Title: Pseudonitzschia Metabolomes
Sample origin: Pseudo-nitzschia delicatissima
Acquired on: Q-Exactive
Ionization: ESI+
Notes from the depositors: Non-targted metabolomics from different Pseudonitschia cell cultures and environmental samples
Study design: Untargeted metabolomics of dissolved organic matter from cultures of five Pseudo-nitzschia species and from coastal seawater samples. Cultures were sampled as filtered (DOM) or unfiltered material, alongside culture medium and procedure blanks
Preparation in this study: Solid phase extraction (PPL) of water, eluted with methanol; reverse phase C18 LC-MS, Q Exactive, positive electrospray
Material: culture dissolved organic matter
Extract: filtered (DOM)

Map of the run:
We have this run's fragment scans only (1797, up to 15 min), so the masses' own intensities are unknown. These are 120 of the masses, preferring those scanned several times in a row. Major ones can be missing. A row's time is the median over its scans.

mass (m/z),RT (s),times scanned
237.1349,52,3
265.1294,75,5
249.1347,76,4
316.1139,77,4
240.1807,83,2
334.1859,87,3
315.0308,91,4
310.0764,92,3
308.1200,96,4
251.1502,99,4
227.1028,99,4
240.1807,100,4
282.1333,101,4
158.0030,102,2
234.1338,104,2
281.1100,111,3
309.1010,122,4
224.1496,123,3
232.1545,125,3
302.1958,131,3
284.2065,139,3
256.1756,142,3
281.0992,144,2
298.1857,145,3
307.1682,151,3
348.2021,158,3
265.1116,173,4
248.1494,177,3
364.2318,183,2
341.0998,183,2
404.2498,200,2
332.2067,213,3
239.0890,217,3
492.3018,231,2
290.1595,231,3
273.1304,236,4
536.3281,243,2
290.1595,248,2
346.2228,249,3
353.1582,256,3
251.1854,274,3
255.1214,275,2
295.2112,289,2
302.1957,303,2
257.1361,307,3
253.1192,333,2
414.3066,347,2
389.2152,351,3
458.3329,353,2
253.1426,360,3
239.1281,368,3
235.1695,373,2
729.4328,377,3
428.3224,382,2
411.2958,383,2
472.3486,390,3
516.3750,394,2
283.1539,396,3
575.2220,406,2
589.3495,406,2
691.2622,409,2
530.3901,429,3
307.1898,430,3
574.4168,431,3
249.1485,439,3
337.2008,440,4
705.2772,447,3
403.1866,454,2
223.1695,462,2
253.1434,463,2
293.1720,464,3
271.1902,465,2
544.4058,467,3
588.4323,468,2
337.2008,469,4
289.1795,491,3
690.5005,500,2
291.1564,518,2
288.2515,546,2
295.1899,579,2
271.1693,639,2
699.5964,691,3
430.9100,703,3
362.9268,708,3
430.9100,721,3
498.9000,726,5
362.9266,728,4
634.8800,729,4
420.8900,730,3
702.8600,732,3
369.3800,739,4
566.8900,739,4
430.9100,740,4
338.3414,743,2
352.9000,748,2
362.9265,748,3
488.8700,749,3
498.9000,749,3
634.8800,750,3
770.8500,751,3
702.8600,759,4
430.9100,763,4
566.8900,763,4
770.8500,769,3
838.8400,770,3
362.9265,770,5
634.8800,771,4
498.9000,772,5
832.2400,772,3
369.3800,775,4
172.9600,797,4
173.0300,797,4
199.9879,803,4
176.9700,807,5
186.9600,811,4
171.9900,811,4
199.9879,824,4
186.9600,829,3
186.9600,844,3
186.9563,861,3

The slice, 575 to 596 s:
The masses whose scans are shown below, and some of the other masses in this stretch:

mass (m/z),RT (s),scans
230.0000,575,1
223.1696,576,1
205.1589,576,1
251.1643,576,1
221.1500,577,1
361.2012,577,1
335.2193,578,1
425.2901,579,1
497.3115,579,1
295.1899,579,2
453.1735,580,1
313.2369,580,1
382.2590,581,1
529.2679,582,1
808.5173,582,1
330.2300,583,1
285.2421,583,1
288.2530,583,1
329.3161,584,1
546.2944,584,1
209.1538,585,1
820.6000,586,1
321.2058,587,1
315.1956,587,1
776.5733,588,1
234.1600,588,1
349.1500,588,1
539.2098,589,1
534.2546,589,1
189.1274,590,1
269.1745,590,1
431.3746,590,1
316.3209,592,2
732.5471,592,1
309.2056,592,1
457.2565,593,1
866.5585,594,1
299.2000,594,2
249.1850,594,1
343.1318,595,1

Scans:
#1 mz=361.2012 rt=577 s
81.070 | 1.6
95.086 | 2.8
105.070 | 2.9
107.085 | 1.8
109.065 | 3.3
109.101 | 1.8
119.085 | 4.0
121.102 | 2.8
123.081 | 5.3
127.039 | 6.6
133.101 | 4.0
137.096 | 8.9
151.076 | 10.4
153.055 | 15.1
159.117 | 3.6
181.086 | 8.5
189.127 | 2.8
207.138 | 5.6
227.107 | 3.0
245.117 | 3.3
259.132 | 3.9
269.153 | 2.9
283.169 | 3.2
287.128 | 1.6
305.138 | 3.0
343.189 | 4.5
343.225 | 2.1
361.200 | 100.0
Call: The ion is C21H29O5+. Estimated probability 1.00.
Assigned peaks:
- 361.200 precursor
- 305.138 C17H21O5+ loss of C4H8
- 287.128 C17H19O4+ loss of C4H10O
- 283.169 C19H23O2+ loss of C2H6O3
- 269.153 C18H21O2+ loss of C3H8O3
- 259.132 C16H19O3+
- 245.117 C15H17O3+
- 227.107 C15H15O2+
- 207.138 C13H19O2+
- 189.127 C13H17O+
- 181.086 C10H13O3+
- 159.117 C12H15+
- 153.055 C8H9O3+
- 151.076 C9H11O2+
- 137.096 C9H13O+
- 133.101 C10H13+
- 127.039 C6H7O3+
- 123.081 C8H11O+
- 121.102 C9H13+
- 119.085 C9H11+
- 109.101 C8H13+
- 109.065 C7H9O+
- 107.085 C8H11+
- 105.070 C8H9+
- 95.086 C7H11+
- 81.070 C6H9+

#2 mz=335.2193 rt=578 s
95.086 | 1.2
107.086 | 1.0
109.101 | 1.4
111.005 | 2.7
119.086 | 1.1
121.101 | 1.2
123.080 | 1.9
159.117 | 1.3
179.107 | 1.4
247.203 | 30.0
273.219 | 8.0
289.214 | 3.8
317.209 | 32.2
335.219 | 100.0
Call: C18H32NaO4+; most likely C18H32O4 as [M+Na]+. No structure assigned. Estimated probability 0.97.
Assigned peaks:
- 335.219 precursor
- 317.209 C18H30NaO3+ loss of H2O
- 289.214 C17H30NaO2+ loss of CH2O2
- 273.219 C17H30NaO+ loss of CH2O3
- 247.203 C15H28NaO+ loss of C3H4O3
- 179.107 C11H15O2+
- 159.117 C12H15+
- 123.080 C8H11O+
- 111.005 C3H4NaO3+
- 109.101 C8H13+

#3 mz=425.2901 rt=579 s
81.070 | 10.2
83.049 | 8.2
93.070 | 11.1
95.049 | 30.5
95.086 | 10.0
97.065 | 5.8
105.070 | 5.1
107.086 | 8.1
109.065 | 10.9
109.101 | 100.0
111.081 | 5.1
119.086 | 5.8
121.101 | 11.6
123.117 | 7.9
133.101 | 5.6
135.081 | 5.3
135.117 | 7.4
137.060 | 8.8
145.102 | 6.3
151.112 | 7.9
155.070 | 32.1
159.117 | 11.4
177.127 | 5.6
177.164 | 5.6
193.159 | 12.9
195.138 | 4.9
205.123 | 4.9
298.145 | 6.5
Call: The ion is C24H41O6+. Estimated probability 1.00.
Assigned peaks:
- 205.123 C13H17O2+
- 195.138 C12H19O2+
- 193.159 C13H21O+
- 177.164 C13H21+
- 177.127 C12H17O+
- 159.117 C12H15+
- 155.070 C8H11O3+
- 151.112 C10H15O+
- 145.102 C11H13+
- 137.060 C8H9O2+
- 135.117 C10H15+
- 135.081 C9H11O+
- 133.101 C10H13+
- 123.117 C9H15+
- 121.101 C9H13+
- 119.086 C9H11+
- 111.081 C7H11O+
- 109.101 C8H13+
- 109.065 C7H9O+
- 107.086 C8H11+
- 105.070 C8H9+
- 97.065 C6H9O+
- 95.086 C7H11+
- 95.049 C6H7O+
- 93.070 C7H9+
- 83.049 C5H7O+
- 81.070 C6H9+

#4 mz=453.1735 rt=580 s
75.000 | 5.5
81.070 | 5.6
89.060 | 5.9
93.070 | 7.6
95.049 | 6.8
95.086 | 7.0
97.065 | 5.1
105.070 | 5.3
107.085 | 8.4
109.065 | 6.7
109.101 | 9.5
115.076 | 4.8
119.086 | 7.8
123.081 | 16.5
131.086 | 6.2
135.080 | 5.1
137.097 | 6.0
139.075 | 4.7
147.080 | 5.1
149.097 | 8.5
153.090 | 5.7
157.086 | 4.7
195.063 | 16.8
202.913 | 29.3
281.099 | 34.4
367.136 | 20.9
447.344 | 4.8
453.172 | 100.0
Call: Ion formula probably C20H30NaO10+. Estimated probability 0.67.
Assigned peaks:
- 453.172 precursor
- 367.136 C16H24NaO8+ loss of C4H6O2
- 281.099 C12H18NaO6+
- 195.063 C8H12NaO4+
- 157.086 C8H13O3+
- 153.090 C9H13O2+
- 149.097 C10H13O+
- 147.080 C10H11O+
- 139.075 C8H11O2+
- 137.097 C9H13O+
- 135.080 C9H11O+
- 131.086 C10H11+
- 123.081 C8H11O+
- 119.086 C9H11+
- 115.076 C6H11O2+
- 109.101 C8H13+
- 109.065 C7H9O+
- 107.085 C8H11+
- 105.070 C8H9+
- 97.065 C6H9O+
- 95.086 C7H11+
- 95.049 C6H7O+
- 93.070 C7H9+
- 89.060 C4H9O2+
- 81.070 C6H9+

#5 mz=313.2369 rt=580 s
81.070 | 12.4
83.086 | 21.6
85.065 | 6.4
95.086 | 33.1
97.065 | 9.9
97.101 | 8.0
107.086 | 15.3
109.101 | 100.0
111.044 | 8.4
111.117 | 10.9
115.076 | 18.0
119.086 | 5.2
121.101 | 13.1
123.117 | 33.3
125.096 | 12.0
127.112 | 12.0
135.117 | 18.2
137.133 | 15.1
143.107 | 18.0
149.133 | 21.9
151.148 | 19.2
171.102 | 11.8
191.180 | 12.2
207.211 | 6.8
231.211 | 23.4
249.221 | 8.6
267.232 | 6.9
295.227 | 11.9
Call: Appears at about the same time as scan 2, and the two masses fit one molecule, C18H32O4, as [M+Na]+ there and [M+H]+ here. So this ion is probably C18H33O4+.
Assigned peaks:
- 295.227 C18H31O3+ loss of H2O
- 267.232 C17H31O2+ loss of CH2O2
- 249.221 C17H29O+ loss of CH2O2 + H2O
- 231.211 C17H27+
- 207.211 C15H27+
- 191.180 C14H23+
- 171.102 C9H15O3+
- 151.148 C11H19+
- 149.133 C11H17+
- 143.107 C8H15O2+
- 137.133 C10H17+
- 135.117 C10H15+
- 127.112 C8H15O+
- 125.096 C8H13O+
- 123.117 C9H15+
- 121.101 C9H13+
- 119.086 C9H11+
- 115.076 C6H11O2+
- 111.117 C8H15+
- 111.044 C6H7O2+
- 109.101 C8H13+
- 107.086 C8H11+
- 97.101 C7H13+
- 97.065 C6H9O+
- 95.086 C7H11+
- 85.065 C5H9O+
- 83.086 C6H11+
- 81.070 C6H9+

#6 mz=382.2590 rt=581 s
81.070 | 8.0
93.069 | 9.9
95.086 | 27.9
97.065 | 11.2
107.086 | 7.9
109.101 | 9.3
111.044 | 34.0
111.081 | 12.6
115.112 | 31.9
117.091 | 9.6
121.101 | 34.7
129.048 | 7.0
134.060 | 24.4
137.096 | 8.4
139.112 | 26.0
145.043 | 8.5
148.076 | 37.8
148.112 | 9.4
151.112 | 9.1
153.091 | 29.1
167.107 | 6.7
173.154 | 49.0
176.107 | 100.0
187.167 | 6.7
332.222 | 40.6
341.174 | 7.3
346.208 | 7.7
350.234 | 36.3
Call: The ion is C21H36NO5+. Estimated probability 0.99.
Assigned peaks:
- 350.234 C20H32NO4+ loss of CH4O
- 332.222 C20H30NO3+
- 176.107 C11H14NO+
- 173.154 C10H21O2+
- 167.107 C10H15O2+
- 153.091 C9H13O2+
- 151.112 C10H15O+
- 148.112 C10H14N+
- 148.076 C9H10NO+
- 139.112 C9H15O+
- 137.096 C9H13O+
- 134.060 C8H8NO+
- 121.101 C9H13+
- 117.091 C6H13O2+
- 115.112 C7H15O+
- 111.081 C7H11O+
- 111.044 C6H7O2+
- 109.101 C8H13+
- 107.086 C8H11+
- 97.065 C6H9O+
- 95.086 C7H11+
- 93.069 C7H9+
- 81.070 C6H9+

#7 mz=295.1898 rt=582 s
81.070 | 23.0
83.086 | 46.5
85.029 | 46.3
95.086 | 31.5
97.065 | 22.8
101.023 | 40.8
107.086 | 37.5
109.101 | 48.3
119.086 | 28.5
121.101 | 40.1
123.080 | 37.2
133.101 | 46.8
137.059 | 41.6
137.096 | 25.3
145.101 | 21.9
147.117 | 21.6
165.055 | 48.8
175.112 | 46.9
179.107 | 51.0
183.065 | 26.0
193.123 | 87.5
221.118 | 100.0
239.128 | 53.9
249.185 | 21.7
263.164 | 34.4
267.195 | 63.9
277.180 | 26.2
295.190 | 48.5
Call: The ion is C17H27O4+. Estimated probability 0.99.
Assigned peaks:
- 295.190 precursor
- 277.180 C17H25O3+ loss of H2O
- 267.195 C16H27O3+ loss of CO
- 263.164 C16H23O3+ loss of CH4O
- 249.185 C16H25O2+ loss of CH2O2
- 239.128 C13H19O4+ loss of C4H8
- 221.118 C13H17O3+ loss of C4H10O
- 193.123 C12H17O2+
- 183.065 C9H11O4+
- 179.107 C11H15O2+
- 175.112 C12H15O+
- 165.055 C9H9O3+
- 147.117 C11H15+
- 145.101 C11H13+
- 137.096 C9H13O+
- 137.059 C8H9O2+
- 133.101 C10H13+
- 123.080 C8H11O+
- 121.101 C9H13+
- 119.086 C9H11+
- 109.101 C8H13+
- 107.086 C8H11+
- 101.023 C4H5O3+
- 97.065 C6H9O+
- 95.086 C7H11+
- 85.029 C4H5O2+
- 83.086 C6H11+
- 81.070 C6H9+

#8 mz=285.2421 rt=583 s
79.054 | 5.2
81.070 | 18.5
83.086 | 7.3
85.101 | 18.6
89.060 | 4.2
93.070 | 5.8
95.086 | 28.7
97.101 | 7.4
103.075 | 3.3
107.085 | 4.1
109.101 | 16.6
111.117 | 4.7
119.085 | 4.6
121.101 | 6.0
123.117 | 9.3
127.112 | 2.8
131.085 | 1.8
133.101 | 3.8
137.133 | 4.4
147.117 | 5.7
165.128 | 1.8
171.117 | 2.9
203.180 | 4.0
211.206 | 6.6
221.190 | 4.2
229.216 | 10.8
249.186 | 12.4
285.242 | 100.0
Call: A weak lead: MG 14:0, C17H34O4, [M+H-H2O]+. Estimated probability 0.66.
Assigned peaks:
- 285.242 precursor
- 229.216 C14H29O2+ loss of C3H4O
- 221.190 C15H25O+
- 211.206 C14H27O+ loss of C3H6O2
- 203.180 C15H23+
- 147.117 C11H15+
- 137.133 C10H17+
- 133.101 C10H13+
- 131.085 C10H11+
- 127.112 C8H15O+
- 123.117 C9H15+
- 121.101 C9H13+
- 119.085 C9H11+
- 111.117 C8H15+
- 109.101 C8H13+
- 107.085 C8H11+
- 103.075 C5H11O2+
- 97.101 C7H13+
- 95.086 C7H11+
- 93.070 C7H9+
- 85.101 C6H13+
- 83.086 C6H11+
- 81.070 C6H9+
- 79.054 C6H7+

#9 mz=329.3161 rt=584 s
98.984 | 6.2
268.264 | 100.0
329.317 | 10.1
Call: [M+H]+ of C19H40N2O2; a weak lead is N,N-dimethyl-3-(tetradecanoylamino)propan-1-amine oxide, CCCCCCCCCCCCCC(=O)NCCC[N+](C)(C)[O-] or something close to it. Estimated probability 0.70.
Assigned peaks:
- 329.317 precursor
- 268.264 C17H34NO+ loss of C2H7NO

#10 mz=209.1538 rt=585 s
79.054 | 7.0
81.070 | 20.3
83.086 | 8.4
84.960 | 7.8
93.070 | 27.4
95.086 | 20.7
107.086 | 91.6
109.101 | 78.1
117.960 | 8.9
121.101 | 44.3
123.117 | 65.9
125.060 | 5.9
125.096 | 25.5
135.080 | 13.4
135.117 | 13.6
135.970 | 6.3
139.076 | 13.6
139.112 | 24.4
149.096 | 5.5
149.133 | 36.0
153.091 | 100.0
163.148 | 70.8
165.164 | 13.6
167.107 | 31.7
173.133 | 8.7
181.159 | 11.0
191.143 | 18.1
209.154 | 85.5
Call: The ion is C13H21O2+. Estimated probability 1.00.
Assigned peaks:
- 209.154 precursor
- 191.143 C13H19O+ loss of H2O
- 181.159 C12H21O+ loss of CO
- 173.133 C13H17+ loss of 2 H2O
- 167.107 C10H15O2+ loss of C3H6
- 165.164 C12H21+ loss of CO2
- 163.148 C12H19+ loss of CH2O2
- 153.091 C9H13O2+ loss of C4H8
- 149.133 C11H17+ loss of C2H4O2
- 149.096 C10H13O+ loss of C3H8O
- 139.112 C9H15O+ loss of C4H6O
- 139.076 C8H11O2+ loss of C5H10
- 135.117 C10H15+ loss of C3H6O2
- 135.080 C9H11O+ loss of C4H10O
- 125.096 C8H13O+ loss of C5H8O
- 125.060 C7H9O2+ loss of C6H12
- 123.117 C9H15+ loss of C4H6O2
- 121.101 C9H13+ loss of C4H8O2
- 109.101 C8H13+
- 107.086 C8H11+
- 95.086 C7H11+
- 93.070 C7H9+
- 83.086 C6H11+
- 81.070 C6H9+
- 79.054 C6H7+

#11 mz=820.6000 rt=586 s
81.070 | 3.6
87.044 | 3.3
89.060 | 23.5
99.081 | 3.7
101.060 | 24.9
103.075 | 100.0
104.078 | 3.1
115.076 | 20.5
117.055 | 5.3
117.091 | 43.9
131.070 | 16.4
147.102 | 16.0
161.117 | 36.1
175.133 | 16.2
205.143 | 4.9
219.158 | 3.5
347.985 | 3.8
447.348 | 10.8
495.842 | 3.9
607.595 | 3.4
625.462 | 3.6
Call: Ion formula probably C40H86NO15+. Estimated probability 0.53.
Structure candidates for C40H82O15 [M+NH4]+, most likely first:
- CC(CO)OCC(C)OCC(C)OCC(C)OCC(C)OCC(C)OCC(C)OCC(C)OCC(C)OCC(C)OCC(C)OCC(C)OCCOCCO (in silico): 10%
- other: 90%
Assigned peaks:
- 447.348 C28H47O4+
- 205.143 C10H21O4+
- 175.133 C9H19O3+
- 161.117 C8H17O3+
- 147.102 C7H15O3+
- 131.070 C6H11O3+
- 117.091 C6H13O2+
- 117.055 C5H9O3+
- 115.076 C6H11O2+
- 103.075 C5H11O2+
- 101.060 C5H9O2+
- 89.060 C4H9O2+

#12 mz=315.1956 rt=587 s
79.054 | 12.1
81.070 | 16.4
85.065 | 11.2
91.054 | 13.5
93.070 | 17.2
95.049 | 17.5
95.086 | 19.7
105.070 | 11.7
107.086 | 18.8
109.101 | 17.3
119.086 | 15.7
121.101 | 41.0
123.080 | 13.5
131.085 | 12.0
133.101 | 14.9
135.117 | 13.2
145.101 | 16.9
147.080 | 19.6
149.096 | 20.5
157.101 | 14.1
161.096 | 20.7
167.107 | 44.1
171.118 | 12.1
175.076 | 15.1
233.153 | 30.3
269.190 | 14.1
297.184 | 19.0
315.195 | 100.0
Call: The ion is C20H27O3+. Estimated probability 1.00.
Assigned peaks:
- 315.195 precursor
- 297.184 C20H25O2+ loss of H2O
- 269.190 C19H25O+ loss of CH2O2
- 233.153 C15H21O2+ loss of C5H6O
- 175.076 C11H11O2+
- 171.118 C13H15+
- 167.107 C10H15O2+
- 161.096 C11H13O+
- 157.101 C12H13+
- 149.096 C10H13O+
- 147.080 C10H11O+
- 145.101 C11H13+
- 135.117 C10H15+
- 133.101 C10H13+
- 131.085 C10H11+
- 123.080 C8H11O+
- 121.101 C9H13+
- 119.086 C9H11+
- 109.101 C8H13+
- 107.086 C8H11+
- 105.070 C8H9+
- 95.086 C7H11+
- 95.049 C6H7O+
- 93.070 C7H9+
- 91.054 C7H7+
- 85.065 C5H9O+
- 81.070 C6H9+
- 79.054 C6H7+

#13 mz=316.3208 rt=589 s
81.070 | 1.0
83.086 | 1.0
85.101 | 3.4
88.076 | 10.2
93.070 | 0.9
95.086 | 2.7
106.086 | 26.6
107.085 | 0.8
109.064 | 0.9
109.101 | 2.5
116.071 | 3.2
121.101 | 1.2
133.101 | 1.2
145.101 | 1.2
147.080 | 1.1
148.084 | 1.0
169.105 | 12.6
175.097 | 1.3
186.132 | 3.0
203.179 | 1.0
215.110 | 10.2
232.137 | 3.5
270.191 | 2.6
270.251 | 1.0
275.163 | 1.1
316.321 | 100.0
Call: The ion is C19H42NO2+. Estimated probability 1.00.
Assigned peaks:
- 316.321 precursor
- 121.101 C9H13+
- 109.101 C8H13+
- 95.086 C7H11+
- 85.101 C6H13+

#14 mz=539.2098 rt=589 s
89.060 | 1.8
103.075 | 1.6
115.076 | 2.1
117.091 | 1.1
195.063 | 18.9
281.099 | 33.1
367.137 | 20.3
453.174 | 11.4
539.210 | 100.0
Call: The ion is C24H36NaO12+. Estimated probability 1.00.
Assigned peaks:
- 539.210 precursor
- 453.174 C20H30NaO10+ loss of C4H6O2
- 367.137 C16H24NaO8+
- 281.099 C12H18NaO6+
- 195.063 C8H12NaO4+
- 115.076 C6H11O2+
- 103.075 C5H11O2+
- 89.060 C4H9O2+

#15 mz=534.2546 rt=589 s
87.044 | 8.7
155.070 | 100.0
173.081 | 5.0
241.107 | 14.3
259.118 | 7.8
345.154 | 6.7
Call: [M+NH4]+ of C24H36O12; best candidate, uncertain: CC1CC(=O)OC(C)CC(=O)OC(C)CC(=O)OC(C)CC(=O)OC(C)CC(=O)OC(C)CC(=O)O1. Estimated probability 0.61.
Structure candidates for C24H36O12 [M+NH4]+, most likely first:
- CC1CC(=O)OC(C)CC(=O)OC(C)CC(=O)OC(C)CC(=O)OC(C)CC(=O)OC(C)CC(=O)O1: 61%
- CCC1OC(=O)C(CC)OC(=O)C(CC)OC(=O)C(CC)OC(=O)C(CC)OC(=O)C(CC)OC1=O: 9%
- other: 30%
Assigned peaks:
- 345.154 C16H25O8+
- 259.118 C12H19O6+
- 241.107 C12H17O5+
- 173.081 C8H13O4+
- 155.070 C8H11O3+
- 87.044 C4H7O2+

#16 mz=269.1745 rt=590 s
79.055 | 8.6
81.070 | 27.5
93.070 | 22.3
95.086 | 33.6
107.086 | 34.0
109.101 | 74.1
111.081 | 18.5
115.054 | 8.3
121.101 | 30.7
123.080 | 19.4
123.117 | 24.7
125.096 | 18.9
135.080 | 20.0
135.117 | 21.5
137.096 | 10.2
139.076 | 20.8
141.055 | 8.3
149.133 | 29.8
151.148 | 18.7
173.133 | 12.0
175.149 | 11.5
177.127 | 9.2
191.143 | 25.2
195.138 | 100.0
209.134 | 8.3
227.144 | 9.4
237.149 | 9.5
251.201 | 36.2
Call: C15H25O4+; most likely C15H24O4 as [M+H]+. No structure assigned. Estimated probability 0.87.
Assigned peaks:
- 237.149 C14H21O3+ loss of CH4O
- 195.138 C12H19O2+ loss of C3H6O2
- 191.143 C13H19O+ loss of C2H6O3
- 177.127 C12H17O+ loss of C3H8O3
- 175.149 C13H19+ loss of C2H6O4
- 173.133 C13H17+
- 151.148 C11H19+
- 149.133 C11H17+
- 141.055 C7H9O3+
- 139.076 C8H11O2+
- 137.096 C9H13O+
- 135.117 C10H15+
- 135.080 C9H11O+
- 125.096 C8H13O+
- 123.117 C9H15+
- 123.080 C8H11O+
- 121.101 C9H13+
- 115.054 C9H7+
- 111.081 C7H11O+
- 109.101 C8H13+
- 107.086 C8H11+
- 95.086 C7H11+
- 93.070 C7H9+
- 81.070 C6H9+
- 79.055 C6H7+

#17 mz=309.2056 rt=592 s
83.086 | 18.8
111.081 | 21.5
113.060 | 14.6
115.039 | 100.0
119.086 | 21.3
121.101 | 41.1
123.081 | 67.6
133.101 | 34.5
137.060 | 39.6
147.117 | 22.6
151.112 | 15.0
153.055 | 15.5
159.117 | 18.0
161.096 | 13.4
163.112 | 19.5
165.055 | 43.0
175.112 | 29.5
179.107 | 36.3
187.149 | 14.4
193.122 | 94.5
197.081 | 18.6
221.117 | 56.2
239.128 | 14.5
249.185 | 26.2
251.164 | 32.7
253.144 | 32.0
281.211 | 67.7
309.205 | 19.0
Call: The ion is C18H29O4+. Estimated probability 1.00.
Assigned peaks:
- 309.205 precursor
- 281.211 C17H29O3+ loss of CO
- 253.144 C14H21O4+ loss of C4H8
- 251.164 C15H23O3+ loss of C3H6O
- 249.185 C16H25O2+ loss of C2H4O2
- 239.128 C13H19O4+ loss of C5H10
- 221.117 C13H17O3+ loss of C5H12O
- 197.081 C10H13O4+
- 193.122 C12H17O2+
- 187.149 C14H19+
- 179.107 C11H15O2+
- 175.112 C12H15O+
- 165.055 C9H9O3+
- 163.112 C11H15O+
- 161.096 C11H13O+
- 159.117 C12H15+
- 153.055 C8H9O3+
- 151.112 C10H15O+
- 147.117 C11H15+
- 137.060 C8H9O2+
- 133.101 C10H13+
- 123.081 C8H11O+
- 121.101 C9H13+
- 119.086 C9H11+
- 115.039 C5H7O3+
- 113.060 C6H9O2+
- 111.081 C7H11O+
- 83.086 C6H11+

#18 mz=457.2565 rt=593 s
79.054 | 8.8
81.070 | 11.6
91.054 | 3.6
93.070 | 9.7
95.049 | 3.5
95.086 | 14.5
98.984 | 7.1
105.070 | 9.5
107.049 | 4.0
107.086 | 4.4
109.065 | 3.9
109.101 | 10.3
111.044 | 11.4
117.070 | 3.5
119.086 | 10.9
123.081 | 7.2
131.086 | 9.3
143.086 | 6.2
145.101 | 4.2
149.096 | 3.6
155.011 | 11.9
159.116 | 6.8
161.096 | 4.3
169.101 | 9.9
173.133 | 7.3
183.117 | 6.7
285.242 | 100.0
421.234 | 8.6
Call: Likely the lipid LPG 14:0 (C20H41O9P, [M+H]+). Estimated probability 0.82.
Assigned peaks:
- 421.234 C20H38O7P+ loss of 2 H2O
- 285.242 C17H33O3+
- 183.117 C14H15+
- 173.133 C13H17+
- 169.101 C13H13+
- 161.096 C11H13O+
- 159.116 C12H15+
- 155.011 C3H8O5P+
- 145.101 C11H13+
- 143.086 C11H11+
- 131.086 C10H11+
- 123.081 C8H11O+
- 119.086 C9H11+
- 111.044 C6H7O2+
- 109.101 C8H13+
- 107.086 C8H11+
- 105.070 C8H9+
- 98.984 H4O4P+
- 95.086 C7H11+
- 93.070 C7H9+
- 81.070 C6H9+
- 79.054 C6H7+

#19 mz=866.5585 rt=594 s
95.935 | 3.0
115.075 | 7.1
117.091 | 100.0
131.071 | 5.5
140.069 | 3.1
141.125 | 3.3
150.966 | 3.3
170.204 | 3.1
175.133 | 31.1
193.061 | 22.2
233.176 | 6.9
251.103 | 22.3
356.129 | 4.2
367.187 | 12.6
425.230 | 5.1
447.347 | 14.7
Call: Low-mass fragments fit 131.071 C6H11O3+, 117.091 C6H13O2+, 115.075 C6H11O2+.

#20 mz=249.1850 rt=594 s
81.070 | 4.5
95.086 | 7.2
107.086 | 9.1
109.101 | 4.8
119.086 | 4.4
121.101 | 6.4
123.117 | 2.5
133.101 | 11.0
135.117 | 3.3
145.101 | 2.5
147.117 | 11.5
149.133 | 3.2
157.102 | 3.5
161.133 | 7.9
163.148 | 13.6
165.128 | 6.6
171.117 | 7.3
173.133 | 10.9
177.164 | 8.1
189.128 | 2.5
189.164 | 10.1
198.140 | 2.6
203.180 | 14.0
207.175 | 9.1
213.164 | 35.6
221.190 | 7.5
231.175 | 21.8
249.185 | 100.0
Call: The ion is C16H25O2+. Estimated probability 1.00.
Assigned peaks:
- 249.185 precursor
- 231.175 C16H23O+ loss of H2O
- 221.190 C15H25O+ loss of CO
- 213.164 C16H21+ loss of 2 H2O
- 207.175 C14H23O+ loss of C2H2O
- 203.180 C15H23+ loss of CH2O2
- 189.164 C14H21+ loss of C2H4O2
- 189.128 C13H17O+ loss of C3H8O
- 177.164 C13H21+ loss of C3H4O2
- 173.133 C13H17+ loss of C3H8O2
- 171.117 C13H15+
- 165.128 C11H17O+ loss of C5H8O
- 163.148 C12H19+ loss of C4H6O2
- 161.133 C12H17+ loss of C4H8O2
- 149.133 C11H17+
- 147.117 C11H15+
- 145.101 C11H13+
- 135.117 C10H15+
- 133.101 C10H13+
- 123.117 C9H15+
- 121.101 C9H13+
- 119.086 C9H11+
- 109.101 C8H13+
- 107.086 C8H11+
- 95.086 C7H11+
- 81.070 C6H9+

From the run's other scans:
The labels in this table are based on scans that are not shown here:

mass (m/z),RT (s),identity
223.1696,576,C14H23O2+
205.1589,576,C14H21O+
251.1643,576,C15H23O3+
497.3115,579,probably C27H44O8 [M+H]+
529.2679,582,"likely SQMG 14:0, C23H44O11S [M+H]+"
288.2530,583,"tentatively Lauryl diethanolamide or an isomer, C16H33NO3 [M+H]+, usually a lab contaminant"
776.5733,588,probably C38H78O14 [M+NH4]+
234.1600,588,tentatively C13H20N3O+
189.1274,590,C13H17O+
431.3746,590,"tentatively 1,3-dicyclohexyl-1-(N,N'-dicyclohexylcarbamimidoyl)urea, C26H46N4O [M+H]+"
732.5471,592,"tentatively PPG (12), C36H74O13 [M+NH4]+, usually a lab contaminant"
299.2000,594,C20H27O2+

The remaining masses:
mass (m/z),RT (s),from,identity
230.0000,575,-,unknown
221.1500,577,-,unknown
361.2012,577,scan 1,C21H29O5+
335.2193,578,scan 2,probably C18H32O4 [M+Na]+
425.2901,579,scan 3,C24H41O6+
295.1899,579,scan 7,C17H27O4+
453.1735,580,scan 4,tentatively C20H30NaO10+
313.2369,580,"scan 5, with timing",probably [M+H]+ of the molecule that gives 335.2193 (C18H32O4)
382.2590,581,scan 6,C21H36NO5+
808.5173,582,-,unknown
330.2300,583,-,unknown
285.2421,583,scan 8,"tentatively MG 14:0, C17H34O4 [M+H-H2O]+"
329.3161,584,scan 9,"tentatively N,N-dimethyl-3-(tetradecanoylamino)propan-1-amine oxide or an isomer, C19H40N2O2 [M+H]+, usually a lab contaminant"
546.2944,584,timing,probably [M+NH4]+ of the molecule that gives 529.2679 (likely SQMG 14:0)
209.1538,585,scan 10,C13H21O2+
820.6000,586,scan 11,tentatively C40H86NO15+
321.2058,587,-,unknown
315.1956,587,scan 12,C20H27O3+
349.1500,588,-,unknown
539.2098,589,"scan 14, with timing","probably [M+Na]+ of the molecule that gives 534.2546 (C24H36O12), usually a lab contaminant"
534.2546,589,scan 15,"tentatively CC1CC(=O)OC(C)CC(=O)OC(C)CC(=O)OC(C)CC(=O)OC(C)CC(=O)OC(C)CC(=O)O1, C24H36O12 [M+NH4]+, usually a lab contaminant"
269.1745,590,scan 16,probably C15H24O4 [M+H]+
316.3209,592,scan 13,C19H42NO2+
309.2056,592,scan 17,C18H29O4+
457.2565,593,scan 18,"likely LPG 14:0, C20H41O9P [M+H]+"
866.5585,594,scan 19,unknown
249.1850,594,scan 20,C16H25O2+
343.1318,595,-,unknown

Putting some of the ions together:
- At 578 s, 2 masses probably come from one molecule, C18H32O4: 335.2193 [M+Na]+ and 313.2369 [M+H]+.
- At 582 s, 2 masses probably come from one molecule, likely SQMG 14:0 (C23H44O11S): 529.2679 [M+H]+ and 546.2944 [M+NH4]+.
- At 589 s, 2 masses probably come from one molecule, tentatively CC1CC(=O)OC(C)CC(=O)OC(C)CC(=O)OC(C)CC(=O)OC(C)CC(=O)OC(C)CC(=O)O1 (C24H36O12), usually a lab contaminant: 534.2546 [M+NH4]+ and 539.2098 [M+Na]+.